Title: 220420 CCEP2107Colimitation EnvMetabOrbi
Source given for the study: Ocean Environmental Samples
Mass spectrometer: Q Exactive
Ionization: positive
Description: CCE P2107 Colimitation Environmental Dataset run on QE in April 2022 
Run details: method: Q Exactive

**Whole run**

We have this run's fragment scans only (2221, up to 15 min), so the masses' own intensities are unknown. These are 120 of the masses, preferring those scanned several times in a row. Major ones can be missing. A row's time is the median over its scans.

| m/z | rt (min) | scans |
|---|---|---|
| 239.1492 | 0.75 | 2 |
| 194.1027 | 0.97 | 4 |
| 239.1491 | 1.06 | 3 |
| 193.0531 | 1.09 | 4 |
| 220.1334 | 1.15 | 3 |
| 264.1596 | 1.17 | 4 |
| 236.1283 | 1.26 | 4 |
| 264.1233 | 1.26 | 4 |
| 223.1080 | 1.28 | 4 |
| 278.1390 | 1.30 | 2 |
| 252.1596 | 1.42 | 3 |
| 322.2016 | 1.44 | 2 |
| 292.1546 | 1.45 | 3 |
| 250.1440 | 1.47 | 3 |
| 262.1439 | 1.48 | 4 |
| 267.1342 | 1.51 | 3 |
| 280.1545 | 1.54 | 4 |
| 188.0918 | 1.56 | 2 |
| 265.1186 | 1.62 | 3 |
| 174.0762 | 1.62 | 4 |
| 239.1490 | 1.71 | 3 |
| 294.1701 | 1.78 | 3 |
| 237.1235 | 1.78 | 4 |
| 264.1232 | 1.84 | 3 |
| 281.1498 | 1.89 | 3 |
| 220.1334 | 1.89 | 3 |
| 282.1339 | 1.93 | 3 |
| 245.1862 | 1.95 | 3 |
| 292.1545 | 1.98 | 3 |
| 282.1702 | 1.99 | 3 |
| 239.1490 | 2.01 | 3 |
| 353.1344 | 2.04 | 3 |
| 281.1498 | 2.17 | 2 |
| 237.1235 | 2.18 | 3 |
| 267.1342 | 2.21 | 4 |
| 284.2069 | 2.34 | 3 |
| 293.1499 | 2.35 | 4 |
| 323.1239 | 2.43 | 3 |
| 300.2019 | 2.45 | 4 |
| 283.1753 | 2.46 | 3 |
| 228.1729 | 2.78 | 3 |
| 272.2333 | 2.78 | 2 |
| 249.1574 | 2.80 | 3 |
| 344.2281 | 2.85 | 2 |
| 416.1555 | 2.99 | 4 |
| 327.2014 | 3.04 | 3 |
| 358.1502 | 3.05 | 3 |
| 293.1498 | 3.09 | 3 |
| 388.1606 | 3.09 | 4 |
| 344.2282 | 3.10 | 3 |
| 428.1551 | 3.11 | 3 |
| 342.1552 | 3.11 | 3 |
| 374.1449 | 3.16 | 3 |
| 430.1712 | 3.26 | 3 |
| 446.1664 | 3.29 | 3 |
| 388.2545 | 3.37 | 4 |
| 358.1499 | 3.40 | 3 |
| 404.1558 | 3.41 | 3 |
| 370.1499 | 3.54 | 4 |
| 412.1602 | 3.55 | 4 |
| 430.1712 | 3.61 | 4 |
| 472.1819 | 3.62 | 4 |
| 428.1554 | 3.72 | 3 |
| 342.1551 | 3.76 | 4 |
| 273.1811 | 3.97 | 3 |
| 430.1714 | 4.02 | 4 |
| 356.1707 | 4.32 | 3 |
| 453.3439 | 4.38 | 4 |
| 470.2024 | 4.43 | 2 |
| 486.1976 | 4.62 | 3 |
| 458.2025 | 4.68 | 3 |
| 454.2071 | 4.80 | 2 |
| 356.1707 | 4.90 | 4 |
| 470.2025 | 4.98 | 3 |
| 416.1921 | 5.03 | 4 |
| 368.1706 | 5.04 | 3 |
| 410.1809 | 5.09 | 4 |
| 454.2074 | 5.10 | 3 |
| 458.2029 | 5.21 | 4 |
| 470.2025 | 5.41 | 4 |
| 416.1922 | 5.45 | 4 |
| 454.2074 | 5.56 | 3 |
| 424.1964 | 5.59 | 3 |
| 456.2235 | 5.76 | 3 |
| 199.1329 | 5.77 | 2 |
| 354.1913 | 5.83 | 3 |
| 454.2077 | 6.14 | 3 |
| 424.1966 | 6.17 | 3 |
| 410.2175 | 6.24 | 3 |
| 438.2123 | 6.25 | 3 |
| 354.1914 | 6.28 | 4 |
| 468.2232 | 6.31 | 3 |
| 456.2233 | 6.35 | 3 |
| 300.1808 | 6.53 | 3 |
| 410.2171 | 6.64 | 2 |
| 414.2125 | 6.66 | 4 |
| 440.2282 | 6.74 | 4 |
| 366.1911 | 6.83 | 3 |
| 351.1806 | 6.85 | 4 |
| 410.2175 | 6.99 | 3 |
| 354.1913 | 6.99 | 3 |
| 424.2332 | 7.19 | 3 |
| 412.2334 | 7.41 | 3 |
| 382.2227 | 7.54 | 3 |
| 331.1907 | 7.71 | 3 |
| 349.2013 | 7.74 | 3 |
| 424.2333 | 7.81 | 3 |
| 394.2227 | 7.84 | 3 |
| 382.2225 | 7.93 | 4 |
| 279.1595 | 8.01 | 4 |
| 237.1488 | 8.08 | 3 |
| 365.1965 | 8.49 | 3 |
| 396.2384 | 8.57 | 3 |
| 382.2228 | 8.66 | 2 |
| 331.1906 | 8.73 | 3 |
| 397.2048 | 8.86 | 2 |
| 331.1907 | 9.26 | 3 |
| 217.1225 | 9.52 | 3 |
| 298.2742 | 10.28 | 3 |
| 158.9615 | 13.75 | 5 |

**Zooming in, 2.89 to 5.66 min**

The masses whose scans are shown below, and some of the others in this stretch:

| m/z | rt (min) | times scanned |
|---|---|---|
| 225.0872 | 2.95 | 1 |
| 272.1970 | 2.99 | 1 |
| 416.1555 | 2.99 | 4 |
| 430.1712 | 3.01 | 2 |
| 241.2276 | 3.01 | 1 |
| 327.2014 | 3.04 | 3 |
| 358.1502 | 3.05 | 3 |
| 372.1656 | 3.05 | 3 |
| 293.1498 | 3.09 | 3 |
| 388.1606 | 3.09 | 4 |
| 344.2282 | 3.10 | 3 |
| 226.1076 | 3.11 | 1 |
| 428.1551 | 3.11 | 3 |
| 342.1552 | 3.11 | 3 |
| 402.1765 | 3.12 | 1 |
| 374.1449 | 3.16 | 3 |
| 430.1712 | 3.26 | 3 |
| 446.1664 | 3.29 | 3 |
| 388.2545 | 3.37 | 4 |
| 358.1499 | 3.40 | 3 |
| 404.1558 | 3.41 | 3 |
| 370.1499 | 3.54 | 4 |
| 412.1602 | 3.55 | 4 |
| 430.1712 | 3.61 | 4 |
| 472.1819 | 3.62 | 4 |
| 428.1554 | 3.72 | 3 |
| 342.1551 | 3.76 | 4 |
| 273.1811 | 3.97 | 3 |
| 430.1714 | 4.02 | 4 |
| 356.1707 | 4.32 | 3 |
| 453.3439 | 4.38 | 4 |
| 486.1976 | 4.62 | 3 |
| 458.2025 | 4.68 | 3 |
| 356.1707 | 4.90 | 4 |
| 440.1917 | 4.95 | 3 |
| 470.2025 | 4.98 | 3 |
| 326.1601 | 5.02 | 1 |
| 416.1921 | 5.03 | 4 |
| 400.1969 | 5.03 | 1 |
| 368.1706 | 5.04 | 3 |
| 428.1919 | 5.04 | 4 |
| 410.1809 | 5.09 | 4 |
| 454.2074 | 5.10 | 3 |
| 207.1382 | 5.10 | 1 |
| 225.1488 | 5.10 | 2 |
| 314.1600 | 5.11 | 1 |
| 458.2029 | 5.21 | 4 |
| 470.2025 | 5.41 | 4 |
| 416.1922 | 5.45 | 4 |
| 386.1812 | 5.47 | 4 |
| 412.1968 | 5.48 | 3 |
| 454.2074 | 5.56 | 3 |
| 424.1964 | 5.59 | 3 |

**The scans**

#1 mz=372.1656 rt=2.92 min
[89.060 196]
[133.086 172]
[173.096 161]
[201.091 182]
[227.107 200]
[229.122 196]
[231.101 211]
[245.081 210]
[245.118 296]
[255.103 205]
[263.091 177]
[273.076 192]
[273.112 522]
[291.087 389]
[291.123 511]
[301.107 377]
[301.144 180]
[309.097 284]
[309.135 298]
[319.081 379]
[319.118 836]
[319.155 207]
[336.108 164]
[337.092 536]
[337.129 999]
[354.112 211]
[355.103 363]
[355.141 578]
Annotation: C17H26NO8+; most likely C17H22O8 as [M+NH4]+. No structure assigned. Confidence 0.98.
Assigned peaks: 89.060: C4H9O2+ | 173.096: C12H13O+ | 201.091: C13H13O2+ | 227.107: C15H15O2+ | 229.122: C15H17O2+ | 231.101: C14H15O3+ | 245.081: C14H13O4+ | 245.118: C15H17O3+ | 255.103: C16H15O3+ | 263.091: C14H15O5+ | 273.076: C15H13O5+ | 273.112: C16H17O4+ | 291.087: C15H15O6+ | 291.123: C16H19O5+ | 301.107: C17H17O5+ | 309.097: C15H17O7+ | 309.135: C16H21O6+ (loss of CH5NO2) | 319.118: C17H19O6+ (loss of 2 H2O + NH3) | 337.129: C17H21O7+ (loss of H2O + NH3)

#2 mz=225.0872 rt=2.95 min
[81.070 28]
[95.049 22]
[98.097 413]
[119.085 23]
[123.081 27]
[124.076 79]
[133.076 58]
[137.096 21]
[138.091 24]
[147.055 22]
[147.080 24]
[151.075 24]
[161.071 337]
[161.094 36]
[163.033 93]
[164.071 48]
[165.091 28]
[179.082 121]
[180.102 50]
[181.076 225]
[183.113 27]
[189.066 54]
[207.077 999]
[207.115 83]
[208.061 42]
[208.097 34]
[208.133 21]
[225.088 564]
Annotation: C10H13N2O4+; most likely C10H12N2O4 as [M+H]+. No structure assigned. Confidence 0.90.
Assigned peaks: 124.076: C7H10NO+ | 133.076: C8H9N2+ (loss of C2H4O4) | 161.071: C9H9N2O+ (loss of CH2O2 + H2O) | 164.071: C9H10NO2+ (loss of CH3NO2) | 179.082: C9H11N2O2+ (loss of CH2O2) | 189.066: C10H9N2O2+ (loss of 2 H2O) | 207.077: C10H11N2O3+ (loss of H2O) | 208.061: C10H10NO4+ (loss of NH3) | 225.088: C10H13N2O4+ precursor

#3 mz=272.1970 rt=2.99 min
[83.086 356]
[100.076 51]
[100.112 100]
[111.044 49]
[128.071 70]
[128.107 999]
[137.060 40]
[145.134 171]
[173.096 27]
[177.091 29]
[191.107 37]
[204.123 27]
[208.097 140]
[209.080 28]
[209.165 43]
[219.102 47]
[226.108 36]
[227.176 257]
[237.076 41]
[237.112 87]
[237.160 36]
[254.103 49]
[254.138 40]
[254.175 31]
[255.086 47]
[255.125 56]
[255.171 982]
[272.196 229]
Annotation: Composition C13H26N3O3+; not identified further. Confidence 0.97.
Assigned peaks: 83.086: C6H11+ | 100.076: C5H10NO+ | 100.112: C6H14N+ | 111.044: C6H7O2+ | 128.071: C6H10NO2+ | 128.107: C7H14NO+ | 137.060: C8H9O2+ | 145.134: C7H17N2O+ | 209.165: C12H21N2O+ (loss of CH5NO2) | 227.176: C12H23N2O2+ (loss of CH3NO) | 255.171: C13H23N2O3+ (loss of NH3) | 272.196: C13H26N3O3+ precursor

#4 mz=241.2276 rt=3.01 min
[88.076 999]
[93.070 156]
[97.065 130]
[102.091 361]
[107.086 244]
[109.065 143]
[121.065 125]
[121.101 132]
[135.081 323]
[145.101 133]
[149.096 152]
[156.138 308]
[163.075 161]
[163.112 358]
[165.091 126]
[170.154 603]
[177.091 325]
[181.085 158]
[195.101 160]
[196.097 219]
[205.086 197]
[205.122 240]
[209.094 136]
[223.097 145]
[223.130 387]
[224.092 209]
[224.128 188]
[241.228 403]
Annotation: Composition C14H29N2O+; not identified further. This scan alone may not settle the call.

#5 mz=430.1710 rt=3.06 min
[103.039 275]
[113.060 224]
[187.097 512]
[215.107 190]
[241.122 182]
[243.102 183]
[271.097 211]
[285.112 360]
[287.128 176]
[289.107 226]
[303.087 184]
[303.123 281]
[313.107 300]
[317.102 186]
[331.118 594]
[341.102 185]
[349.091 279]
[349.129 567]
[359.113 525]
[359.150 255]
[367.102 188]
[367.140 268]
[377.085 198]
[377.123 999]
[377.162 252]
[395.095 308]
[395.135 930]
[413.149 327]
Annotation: C19H28NO10+; most likely C19H24O10 as [M+NH4]+. No structure assigned. Confidence 0.97.
Assigned peaks: 103.039: C4H7O3+ | 113.060: C6H9O2+ | 187.097: C9H15O4+ | 215.107: C14H15O2+ | 241.122: C16H17O2+ | 271.097: C16H15O4+ | 285.112: C17H17O4+ | 287.128: C17H19O4+ | 289.107: C16H17O5+ | 303.087: C16H15O6+ | 303.123: C17H19O5+ | 313.107: C18H17O5+ | 317.102: C17H17O6+ | 331.118: C18H19O6+ | 341.102: C19H17O6+ | 349.091: C17H17O8+ | 349.129: C18H21O7+ | 359.113: C19H19O7+ | 367.102: C17H19O9+ | 367.140: C18H23O8+ (loss of CH5NO2) | 377.123: C19H21O8+ (loss of 2 H2O + NH3) | 395.135: C19H23O9+ (loss of H2O + NH3)

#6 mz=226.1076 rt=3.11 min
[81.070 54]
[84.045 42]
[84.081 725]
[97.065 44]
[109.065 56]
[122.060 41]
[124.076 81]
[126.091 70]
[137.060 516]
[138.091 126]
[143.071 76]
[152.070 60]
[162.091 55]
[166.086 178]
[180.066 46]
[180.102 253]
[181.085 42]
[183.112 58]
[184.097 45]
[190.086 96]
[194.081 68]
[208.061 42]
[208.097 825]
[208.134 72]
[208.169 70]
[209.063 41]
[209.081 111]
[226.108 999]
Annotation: C11H16NO4+; most likely C11H15NO4 as [M+H]+. No structure assigned. Confidence 0.87.
Assigned peaks: 81.070: C6H9+ | 84.045: C4H6NO+ | 84.081: C5H10N+ | 97.065: C6H9O+ | 109.065: C7H9O+ | 122.060: C7H8NO+ | 124.076: C7H10NO+ | 126.091: C7H12NO+ | 137.060: C8H9O2+ (loss of C3H7NO2) | 138.091: C8H12NO+ (loss of C3H4O3) | 143.071: C7H11O3+ (loss of C4H5NO) | 152.070: C8H10NO2+ (loss of C3H6O2) | 162.091: C10H12NO+ (loss of CH2O2 + H2O) | 166.086: C9H12NO2+ (loss of C2H4O2) | 180.066: C9H10NO3+ (loss of C2H6O) | 180.102: C10H14NO2+ (loss of CH2O2) | 181.085: C10H13O3+ (loss of CH3NO) | 184.097: C9H14NO3+ (loss of C2H2O) | 190.086: C11H12NO2+ (loss of 2 H2O) | 194.081: C10H12NO3+ (loss of CH4O) | 208.097: C11H14NO3+ (loss of H2O) | 209.081: C11H13O4+ (loss of NH3) | 226.108: C11H16NO4+ precursor

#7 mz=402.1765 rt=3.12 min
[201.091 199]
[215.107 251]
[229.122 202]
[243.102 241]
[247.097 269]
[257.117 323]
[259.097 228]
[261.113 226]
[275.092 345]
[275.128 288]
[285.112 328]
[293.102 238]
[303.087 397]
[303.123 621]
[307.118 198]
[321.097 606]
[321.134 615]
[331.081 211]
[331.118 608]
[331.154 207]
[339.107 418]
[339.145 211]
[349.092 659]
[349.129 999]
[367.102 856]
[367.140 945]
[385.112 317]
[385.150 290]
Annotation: C18H28NO9+; most likely C18H24O9 as [M+NH4]+. No structure assigned. Confidence 0.97.
Assigned peaks: 201.091: C13H13O2+ | 215.107: C14H15O2+ | 229.122: C15H17O2+ | 243.102: C15H15O3+ | 257.117: C16H17O3+ | 259.097: C15H15O4+ | 261.113: C15H17O4+ | 275.092: C15H15O5+ | 275.128: C16H19O4+ | 285.112: C17H17O4+ | 293.102: C15H17O6+ | 303.087: C16H15O6+ | 303.123: C17H19O5+ | 307.118: C16H19O6+ | 321.097: C16H17O7+ | 321.134: C17H21O6+ | 331.118: C18H19O6+ | 339.107: C16H19O8+ | 339.145: C17H23O7+ (loss of CH5NO2) | 349.129: C18H21O7+ (loss of 2 H2O + NH3) | 367.140: C18H23O8+ (loss of H2O + NH3) | 385.150: C18H25O9+ (loss of NH3)

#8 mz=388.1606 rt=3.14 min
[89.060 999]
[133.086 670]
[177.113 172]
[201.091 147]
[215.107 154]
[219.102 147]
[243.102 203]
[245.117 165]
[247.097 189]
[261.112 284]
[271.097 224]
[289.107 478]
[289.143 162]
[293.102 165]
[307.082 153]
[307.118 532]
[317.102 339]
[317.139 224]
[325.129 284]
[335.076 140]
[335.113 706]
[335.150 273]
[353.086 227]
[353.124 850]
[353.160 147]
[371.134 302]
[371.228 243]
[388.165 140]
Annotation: C17H26NO9+; most likely C17H22O9 as [M+NH4]+. No structure assigned. Confidence 0.99.
Assigned peaks: 89.060: C4H9O2+ | 177.113: C8H17O4+ | 201.091: C13H13O2+ | 215.107: C14H15O2+ | 219.102: C13H15O3+ | 243.102: C15H15O3+ | 245.117: C15H17O3+ | 247.097: C14H15O4+ | 261.112: C15H17O4+ | 271.097: C16H15O4+ | 289.107: C16H17O5+ | 293.102: C15H17O6+ | 307.082: C15H15O7+ | 307.118: C16H19O6+ | 317.102: C17H17O6+ | 325.129: C16H21O7+ (loss of CH5NO2) | 335.113: C17H19O7+ (loss of 2 H2O + NH3) | 353.124: C17H21O8+ (loss of H2O + NH3) | 371.134: C17H23O9+ (loss of NH3)

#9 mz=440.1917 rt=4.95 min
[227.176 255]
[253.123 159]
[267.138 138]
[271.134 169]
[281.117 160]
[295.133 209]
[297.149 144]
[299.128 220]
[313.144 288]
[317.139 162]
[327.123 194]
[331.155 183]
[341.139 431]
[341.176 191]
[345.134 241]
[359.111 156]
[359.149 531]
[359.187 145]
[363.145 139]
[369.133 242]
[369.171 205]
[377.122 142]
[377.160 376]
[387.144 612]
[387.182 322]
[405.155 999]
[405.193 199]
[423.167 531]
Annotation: C21H30NO9+; most likely C21H26O9 as [M+NH4]+. No structure assigned. Confidence 0.97.
Assigned peaks: 267.138: C18H19O2+ | 271.134: C17H19O3+ | 281.117: C18H17O3+ | 295.133: C19H19O3+ | 297.149: C19H21O3+ | 299.128: C18H19O4+ | 313.144: C19H21O4+ | 317.139: C18H21O5+ | 327.123: C19H19O5+ | 331.155: C19H23O5+ | 341.139: C20H21O5+ | 345.134: C19H21O6+ | 359.149: C20H23O6+ | 363.145: C19H23O7+ (loss of C2H7NO2) | 369.133: C21H21O6+ | 377.160: C20H25O7+ (loss of CH5NO2) | 387.144: C21H23O7+ (loss of 2 H2O + NH3) | 405.155: C21H25O8+ (loss of H2O + NH3)

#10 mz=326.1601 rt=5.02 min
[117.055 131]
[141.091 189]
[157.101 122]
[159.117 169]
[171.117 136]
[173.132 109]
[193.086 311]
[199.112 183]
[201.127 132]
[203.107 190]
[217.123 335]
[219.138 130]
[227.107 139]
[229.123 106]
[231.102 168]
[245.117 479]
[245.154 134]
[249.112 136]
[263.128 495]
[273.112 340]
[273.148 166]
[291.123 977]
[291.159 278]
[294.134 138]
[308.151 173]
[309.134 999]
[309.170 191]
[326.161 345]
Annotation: Composition C16H24NO6+; not identified further. Confidence 1.00.
Assigned peaks: 117.055: C5H9O3+ | 141.091: C8H13O2+ | 157.101: C12H13+ | 159.117: C12H15+ | 171.117: C13H15+ | 173.132: C13H17+ | 193.086: C11H13O3+ | 199.112: C14H15O+ | 201.127: C14H17O+ | 203.107: C13H15O2+ | 217.123: C14H17O2+ | 219.138: C14H19O2+ | 227.107: C15H15O2+ | 229.123: C15H17O2+ | 231.102: C14H15O3+ | 245.117: C15H17O3+ | 249.112: C14H17O4+ (loss of C2H7NO2) | 263.128: C15H19O4+ (loss of CH5NO2) | 273.112: C16H17O4+ (loss of 2 H2O + NH3) | 291.123: C16H19O5+ (loss of H2O + NH3) | 294.134: C15H20NO5+ (loss of CH4O) | 309.134: C16H21O6+ (loss of NH3) | 326.161: C16H24NO6+ precursor

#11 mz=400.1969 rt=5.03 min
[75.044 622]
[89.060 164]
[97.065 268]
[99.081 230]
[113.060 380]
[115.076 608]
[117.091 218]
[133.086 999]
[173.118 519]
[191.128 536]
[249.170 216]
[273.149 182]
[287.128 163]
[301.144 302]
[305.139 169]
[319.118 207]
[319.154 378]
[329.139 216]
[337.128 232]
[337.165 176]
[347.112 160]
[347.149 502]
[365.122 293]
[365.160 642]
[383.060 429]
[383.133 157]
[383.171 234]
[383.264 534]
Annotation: C19H30NO8+; most likely C19H26O8 as [M+NH4]+. No structure assigned. Confidence 1.00.
Assigned peaks: 75.044: C3H7O2+ | 89.060: C4H9O2+ | 97.065: C6H9O+ | 99.081: C6H11O+ | 113.060: C6H9O2+ | 115.076: C6H11O2+ | 117.091: C6H13O2+ | 173.118: C9H17O3+ | 191.128: C9H19O4+ | 249.170: C12H25O5+ | 273.149: C17H21O3+ | 287.128: C17H19O4+ | 301.144: C18H21O4+ | 305.139: C17H21O5+ | 319.118: C17H19O6+ | 319.154: C18H23O5+ | 329.139: C19H21O5+ | 337.128: C17H21O7+ | 337.165: C18H25O6+ (loss of CH5NO2) | 347.149: C19H23O6+ (loss of 2 H2O + NH3) | 365.160: C19H25O7+ (loss of H2O + NH3) | 383.171: C19H27O8+ (loss of NH3)

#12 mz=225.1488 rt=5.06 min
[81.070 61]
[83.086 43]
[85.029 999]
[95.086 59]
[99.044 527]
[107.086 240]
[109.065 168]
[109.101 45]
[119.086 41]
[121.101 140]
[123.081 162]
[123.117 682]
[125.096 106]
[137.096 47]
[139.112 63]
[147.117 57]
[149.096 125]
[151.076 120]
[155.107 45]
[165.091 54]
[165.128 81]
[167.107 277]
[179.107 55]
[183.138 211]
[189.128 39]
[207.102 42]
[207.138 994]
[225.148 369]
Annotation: Composition C13H21O3+; not identified further. Confidence 1.00.
Assigned peaks: 81.070: C6H9+ | 83.086: C6H11+ | 85.029: C4H5O2+ | 95.086: C7H11+ | 99.044: C5H7O2+ | 107.086: C8H11+ | 109.065: C7H9O+ | 109.101: C8H13+ | 119.086: C9H11+ | 123.081: C8H11O+ | 123.117: C9H15+ | 125.096: C8H13O+ | 137.096: C9H13O+ (loss of C4H8O2) | 139.112: C9H15O+ (loss of C4H6O2) | 147.117: C11H15+ (loss of C2H6O3) | 149.096: C10H13O+ (loss of C3H8O2) | 151.076: C9H11O2+ (loss of C4H10O) | 155.107: C9H15O2+ (loss of C4H6O) | 165.091: C10H13O2+ (loss of C3H8O) | 165.128: C11H17O+ (loss of C2H4O2) | 167.107: C10H15O2+ (loss of C3H6O) | 179.107: C11H15O2+ (loss of C2H6O) | 183.138: C11H19O2+ (loss of C2H2O) | 207.138: C13H19O2+ (loss of H2O) | 225.148: C13H21O3+ precursor

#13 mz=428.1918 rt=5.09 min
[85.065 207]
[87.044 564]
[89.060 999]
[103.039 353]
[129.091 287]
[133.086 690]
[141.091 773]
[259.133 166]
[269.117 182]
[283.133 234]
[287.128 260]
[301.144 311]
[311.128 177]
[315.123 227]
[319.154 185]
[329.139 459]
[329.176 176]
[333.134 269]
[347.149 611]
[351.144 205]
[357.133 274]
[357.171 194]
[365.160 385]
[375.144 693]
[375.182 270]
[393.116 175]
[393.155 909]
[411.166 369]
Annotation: C20H30NO9+; most likely C20H26O9 as [M+NH4]+. No structure assigned. Confidence 0.96.
Assigned peaks: 85.065: C5H9O+ | 87.044: C4H7O2+ | 89.060: C4H9O2+ | 103.039: C4H7O3+ | 129.091: C7H13O2+ | 141.091: C8H13O2+ | 259.133: C16H19O3+ | 269.117: C17H17O3+ | 283.133: C18H19O3+ | 287.128: C17H19O4+ | 301.144: C18H21O4+ | 311.128: C19H19O4+ | 315.123: C18H19O5+ | 319.154: C18H23O5+ | 329.139: C19H21O5+ | 333.134: C18H21O6+ | 347.149: C19H23O6+ | 351.144: C18H23O7+ (loss of C2H7NO2) | 357.133: C20H21O6+ | 365.160: C19H25O7+ (loss of CH5NO2) | 375.144: C20H23O7+ (loss of 2 H2O + NH3) | 393.155: C20H25O8+ (loss of H2O + NH3) | 411.166: C20H27O9+ (loss of NH3)

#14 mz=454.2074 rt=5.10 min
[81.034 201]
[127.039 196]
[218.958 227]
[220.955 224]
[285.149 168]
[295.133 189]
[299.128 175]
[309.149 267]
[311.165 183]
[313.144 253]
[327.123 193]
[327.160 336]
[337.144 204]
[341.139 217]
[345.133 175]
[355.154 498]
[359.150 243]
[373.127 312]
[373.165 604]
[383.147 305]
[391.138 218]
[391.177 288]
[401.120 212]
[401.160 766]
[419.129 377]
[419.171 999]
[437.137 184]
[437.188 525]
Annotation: C22H32NO9+; most likely C22H28O9 as [M+NH4]+. No structure assigned. Confidence 0.97.
Assigned peaks: 81.034: C5H5O+ | 127.039: C6H7O3+ | 285.149: C18H21O3+ | 295.133: C19H19O3+ | 309.149: C20H21O3+ | 311.165: C20H23O3+ | 313.144: C19H21O4+ | 327.123: C19H19O5+ | 327.160: C20H23O4+ | 337.144: C21H21O4+ | 341.139: C20H21O5+ | 345.133: C19H21O6+ | 355.154: C21H23O5+ | 359.150: C20H23O6+ | 373.165: C21H25O6+ | 401.160: C22H25O7+ (loss of 2 H2O + NH3) | 419.171: C22H27O8+ (loss of H2O + NH3)

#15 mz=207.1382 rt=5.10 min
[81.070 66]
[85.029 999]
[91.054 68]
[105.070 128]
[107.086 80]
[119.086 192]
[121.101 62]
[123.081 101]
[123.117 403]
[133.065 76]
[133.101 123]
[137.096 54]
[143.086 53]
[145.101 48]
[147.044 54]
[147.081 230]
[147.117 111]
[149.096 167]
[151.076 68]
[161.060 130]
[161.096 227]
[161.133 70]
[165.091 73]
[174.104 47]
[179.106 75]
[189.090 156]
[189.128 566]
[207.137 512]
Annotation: Composition C13H19O2+; not identified further. Confidence 0.99.
Assigned peaks: 81.070: C6H9+ | 85.029: C4H5O2+ | 91.054: C7H7+ | 105.070: C8H9+ | 107.086: C8H11+ | 119.086: C9H11+ (loss of C4H8O2) | 123.081: C8H11O+ (loss of C5H8O) | 123.117: C9H15+ (loss of C4H4O2) | 133.065: C9H9O+ (loss of C4H10O) | 137.096: C9H13O+ (loss of C4H6O) | 143.086: C11H11+ | 147.081: C10H11O+ (loss of C3H8O) | 147.117: C11H15+ (loss of C2H4O2) | 149.096: C10H13O+ (loss of C3H6O) | 151.076: C9H11O2+ (loss of C4H8) | 161.096: C11H13O+ (loss of C2H6O) | 161.133: C12H17+ (loss of CH2O2) | 165.091: C10H13O2+ (loss of C3H6) | 189.128: C13H17O+ (loss of H2O) | 207.137: C13H19O2+ precursor

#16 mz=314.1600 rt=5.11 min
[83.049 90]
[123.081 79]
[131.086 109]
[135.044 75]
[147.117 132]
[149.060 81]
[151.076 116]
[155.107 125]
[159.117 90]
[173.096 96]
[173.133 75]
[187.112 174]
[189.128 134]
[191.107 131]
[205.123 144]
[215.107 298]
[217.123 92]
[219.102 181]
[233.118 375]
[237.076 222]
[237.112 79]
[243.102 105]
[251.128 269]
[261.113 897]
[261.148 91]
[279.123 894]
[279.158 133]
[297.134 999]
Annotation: C15H24NO6+; most likely C15H20O6 as [M+NH4]+. No structure assigned. Confidence 1.00.
Assigned peaks: 83.049: C5H7O+ | 123.081: C8H11O+ | 131.086: C10H11+ | 135.044: C8H7O2+ | 147.117: C11H15+ | 149.060: C9H9O2+ | 151.076: C9H11O2+ | 155.107: C9H15O2+ | 159.117: C12H15+ | 173.096: C12H13O+ | 173.133: C13H17+ | 187.112: C13H15O+ | 189.128: C13H17O+ | 191.107: C12H15O2+ | 205.123: C13H17O2+ | 215.107: C14H15O2+ | 217.123: C14H17O2+ | 219.102: C13H15O3+ | 233.118: C14H17O3+ | 237.076: C12H13O5+ | 237.112: C13H17O4+ (loss of C2H7NO2) | 243.102: C15H15O3+ | 251.128: C14H19O4+ (loss of CH5NO2) | 261.113: C15H17O4+ (loss of 2 H2O + NH3) | 279.123: C15H19O5+ (loss of H2O + NH3) | 297.134: C15H21O6+ (loss of NH3)

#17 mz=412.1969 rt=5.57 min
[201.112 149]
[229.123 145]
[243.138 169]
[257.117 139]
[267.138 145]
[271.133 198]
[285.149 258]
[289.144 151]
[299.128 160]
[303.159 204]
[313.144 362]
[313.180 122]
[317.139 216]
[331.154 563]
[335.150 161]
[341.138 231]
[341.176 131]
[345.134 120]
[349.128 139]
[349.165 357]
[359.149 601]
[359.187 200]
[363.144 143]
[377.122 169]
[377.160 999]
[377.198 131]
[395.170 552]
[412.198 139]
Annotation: C20H30NO8+; most likely C20H26O8 as [M+NH4]+. No structure assigned. Confidence 0.99.
Assigned peaks: 201.112: C10H17O4+ | 229.123: C15H17O2+ | 243.138: C16H19O2+ | 267.138: C18H19O2+ | 271.133: C17H19O3+ | 285.149: C18H21O3+ | 289.144: C17H21O4+ | 299.128: C18H19O4+ | 303.159: C18H23O4+ | 313.144: C19H21O4+ | 317.139: C18H21O5+ | 331.154: C19H23O5+ | 335.150: C18H23O6+ (loss of C2H7NO2) | 341.138: C20H21O5+ | 345.134: C19H21O6+ | 349.128: C18H21O7+ | 349.165: C19H25O6+ (loss of CH5NO2) | 359.149: C20H23O6+ (loss of 2 H2O + NH3) | 363.144: C19H23O7+ | 377.160: C20H25O7+ (loss of H2O + NH3) | 395.170: C20H27O8+ (loss of NH3) | 412.198: C20H30NO8+ precursor

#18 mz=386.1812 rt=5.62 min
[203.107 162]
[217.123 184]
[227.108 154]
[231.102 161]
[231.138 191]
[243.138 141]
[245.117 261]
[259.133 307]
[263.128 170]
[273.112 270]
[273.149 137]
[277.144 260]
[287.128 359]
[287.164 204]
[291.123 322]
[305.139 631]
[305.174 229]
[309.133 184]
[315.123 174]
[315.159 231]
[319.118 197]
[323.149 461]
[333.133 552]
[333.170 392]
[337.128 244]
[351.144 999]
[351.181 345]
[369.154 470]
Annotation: C18H28NO8+; most likely C18H24O8 as [M+NH4]+. No structure assigned. Confidence 0.98.
Assigned peaks: 203.107: C13H15O2+ | 217.123: C14H17O2+ | 227.108: C15H15O2+ | 231.138: C15H19O2+ | 243.138: C16H19O2+ | 245.117: C15H17O3+ | 259.133: C16H19O3+ | 263.128: C15H19O4+ | 273.112: C16H17O4+ | 273.149: C17H21O3+ | 277.144: C16H21O4+ | 287.128: C17H19O4+ | 291.123: C16H19O5+ | 305.139: C17H21O5+ | 309.133: C16H21O6+ (loss of C2H7NO2) | 315.123: C18H19O5+ | 319.118: C17H19O6+ | 323.149: C17H23O6+ (loss of CH5NO2) | 333.133: C18H21O6+ (loss of 2 H2O + NH3) | 337.128: C17H21O7+ | 351.144: C18H23O7+ (loss of H2O + NH3) | 369.154: C18H25O8+ (loss of NH3)

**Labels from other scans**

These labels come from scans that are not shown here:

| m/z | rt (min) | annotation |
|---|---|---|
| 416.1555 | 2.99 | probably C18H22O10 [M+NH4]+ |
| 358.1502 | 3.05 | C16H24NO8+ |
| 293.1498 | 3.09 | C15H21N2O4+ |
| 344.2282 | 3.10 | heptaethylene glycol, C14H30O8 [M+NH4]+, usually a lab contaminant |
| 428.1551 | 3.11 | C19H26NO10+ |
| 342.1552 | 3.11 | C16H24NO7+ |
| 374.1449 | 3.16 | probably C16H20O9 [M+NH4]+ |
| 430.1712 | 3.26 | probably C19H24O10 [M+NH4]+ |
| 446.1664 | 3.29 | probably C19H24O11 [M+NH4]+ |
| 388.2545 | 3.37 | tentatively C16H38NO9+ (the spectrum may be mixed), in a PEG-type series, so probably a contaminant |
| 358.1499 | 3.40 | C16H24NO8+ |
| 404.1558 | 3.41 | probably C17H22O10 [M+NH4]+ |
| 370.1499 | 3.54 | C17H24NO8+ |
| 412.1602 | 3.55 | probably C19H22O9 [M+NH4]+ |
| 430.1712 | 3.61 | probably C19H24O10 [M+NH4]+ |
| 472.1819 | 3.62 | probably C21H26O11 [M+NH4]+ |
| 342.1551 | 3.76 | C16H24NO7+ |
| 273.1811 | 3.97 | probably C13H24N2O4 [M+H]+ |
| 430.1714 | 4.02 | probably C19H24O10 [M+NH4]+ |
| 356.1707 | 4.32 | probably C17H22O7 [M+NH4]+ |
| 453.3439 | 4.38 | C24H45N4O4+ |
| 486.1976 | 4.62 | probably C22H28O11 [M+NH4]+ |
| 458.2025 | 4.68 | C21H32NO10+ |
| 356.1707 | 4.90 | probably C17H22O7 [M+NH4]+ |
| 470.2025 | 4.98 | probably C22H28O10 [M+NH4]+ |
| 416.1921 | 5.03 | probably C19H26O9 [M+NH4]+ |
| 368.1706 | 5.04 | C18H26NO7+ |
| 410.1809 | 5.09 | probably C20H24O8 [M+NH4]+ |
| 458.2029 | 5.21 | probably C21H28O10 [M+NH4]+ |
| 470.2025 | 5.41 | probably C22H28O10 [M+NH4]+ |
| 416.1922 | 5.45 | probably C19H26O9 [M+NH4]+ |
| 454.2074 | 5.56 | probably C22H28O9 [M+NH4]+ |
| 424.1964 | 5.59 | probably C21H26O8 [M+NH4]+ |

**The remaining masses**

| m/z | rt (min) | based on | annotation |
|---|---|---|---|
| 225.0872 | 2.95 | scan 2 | probably C10H12N2O4 [M+H]+ |
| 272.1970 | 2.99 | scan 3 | C13H26N3O3+ |
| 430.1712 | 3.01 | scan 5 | probably C19H24O10 [M+NH4]+ |
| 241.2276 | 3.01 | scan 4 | probably C14H29N2O+ |
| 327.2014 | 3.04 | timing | probably [M+H]+ of the molecule that gives 344.2282 (heptaethylene glycol), usually a lab contaminant |
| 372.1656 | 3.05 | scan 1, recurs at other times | probably C17H22O8 [M+NH4]+ (perhaps background, or a peak's tail) |
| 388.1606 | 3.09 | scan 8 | probably C17H22O9 [M+NH4]+ |
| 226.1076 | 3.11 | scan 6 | probably C11H15NO4 [M+H]+ |
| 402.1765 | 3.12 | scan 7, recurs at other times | probably C18H24O9 [M+NH4]+ (perhaps background, or a peak's tail) |
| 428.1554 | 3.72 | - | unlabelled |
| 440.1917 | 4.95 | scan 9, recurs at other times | probably C21H26O9 [M+NH4]+ (perhaps background, or a peak's tail) |
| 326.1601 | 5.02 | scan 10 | C16H24NO6+ |
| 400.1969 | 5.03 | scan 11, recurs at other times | probably C19H26O8 [M+NH4]+ (perhaps background, or a peak's tail) |
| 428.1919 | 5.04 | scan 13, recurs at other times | probably C20H26O9 [M+NH4]+ (perhaps background, or a peak's tail) |
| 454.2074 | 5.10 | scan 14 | probably C22H28O9 [M+NH4]+ |
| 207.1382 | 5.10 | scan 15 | C13H19O2+ |
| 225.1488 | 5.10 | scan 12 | C13H21O3+ |
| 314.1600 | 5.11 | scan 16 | probably C15H20O6 [M+NH4]+ |
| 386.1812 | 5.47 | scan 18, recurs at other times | probably C18H24O8 [M+NH4]+ (perhaps background, or a peak's tail) |
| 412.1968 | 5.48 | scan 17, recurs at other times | probably C20H26O8 [M+NH4]+ (perhaps background, or a peak's tail) |

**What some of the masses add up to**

- At 3.10 min, 2 masses probably come from one molecule, heptaethylene glycol (C14H30O8), usually a lab contaminant: 344.2282 [M+NH4]+ and 327.2014 [M+H]+.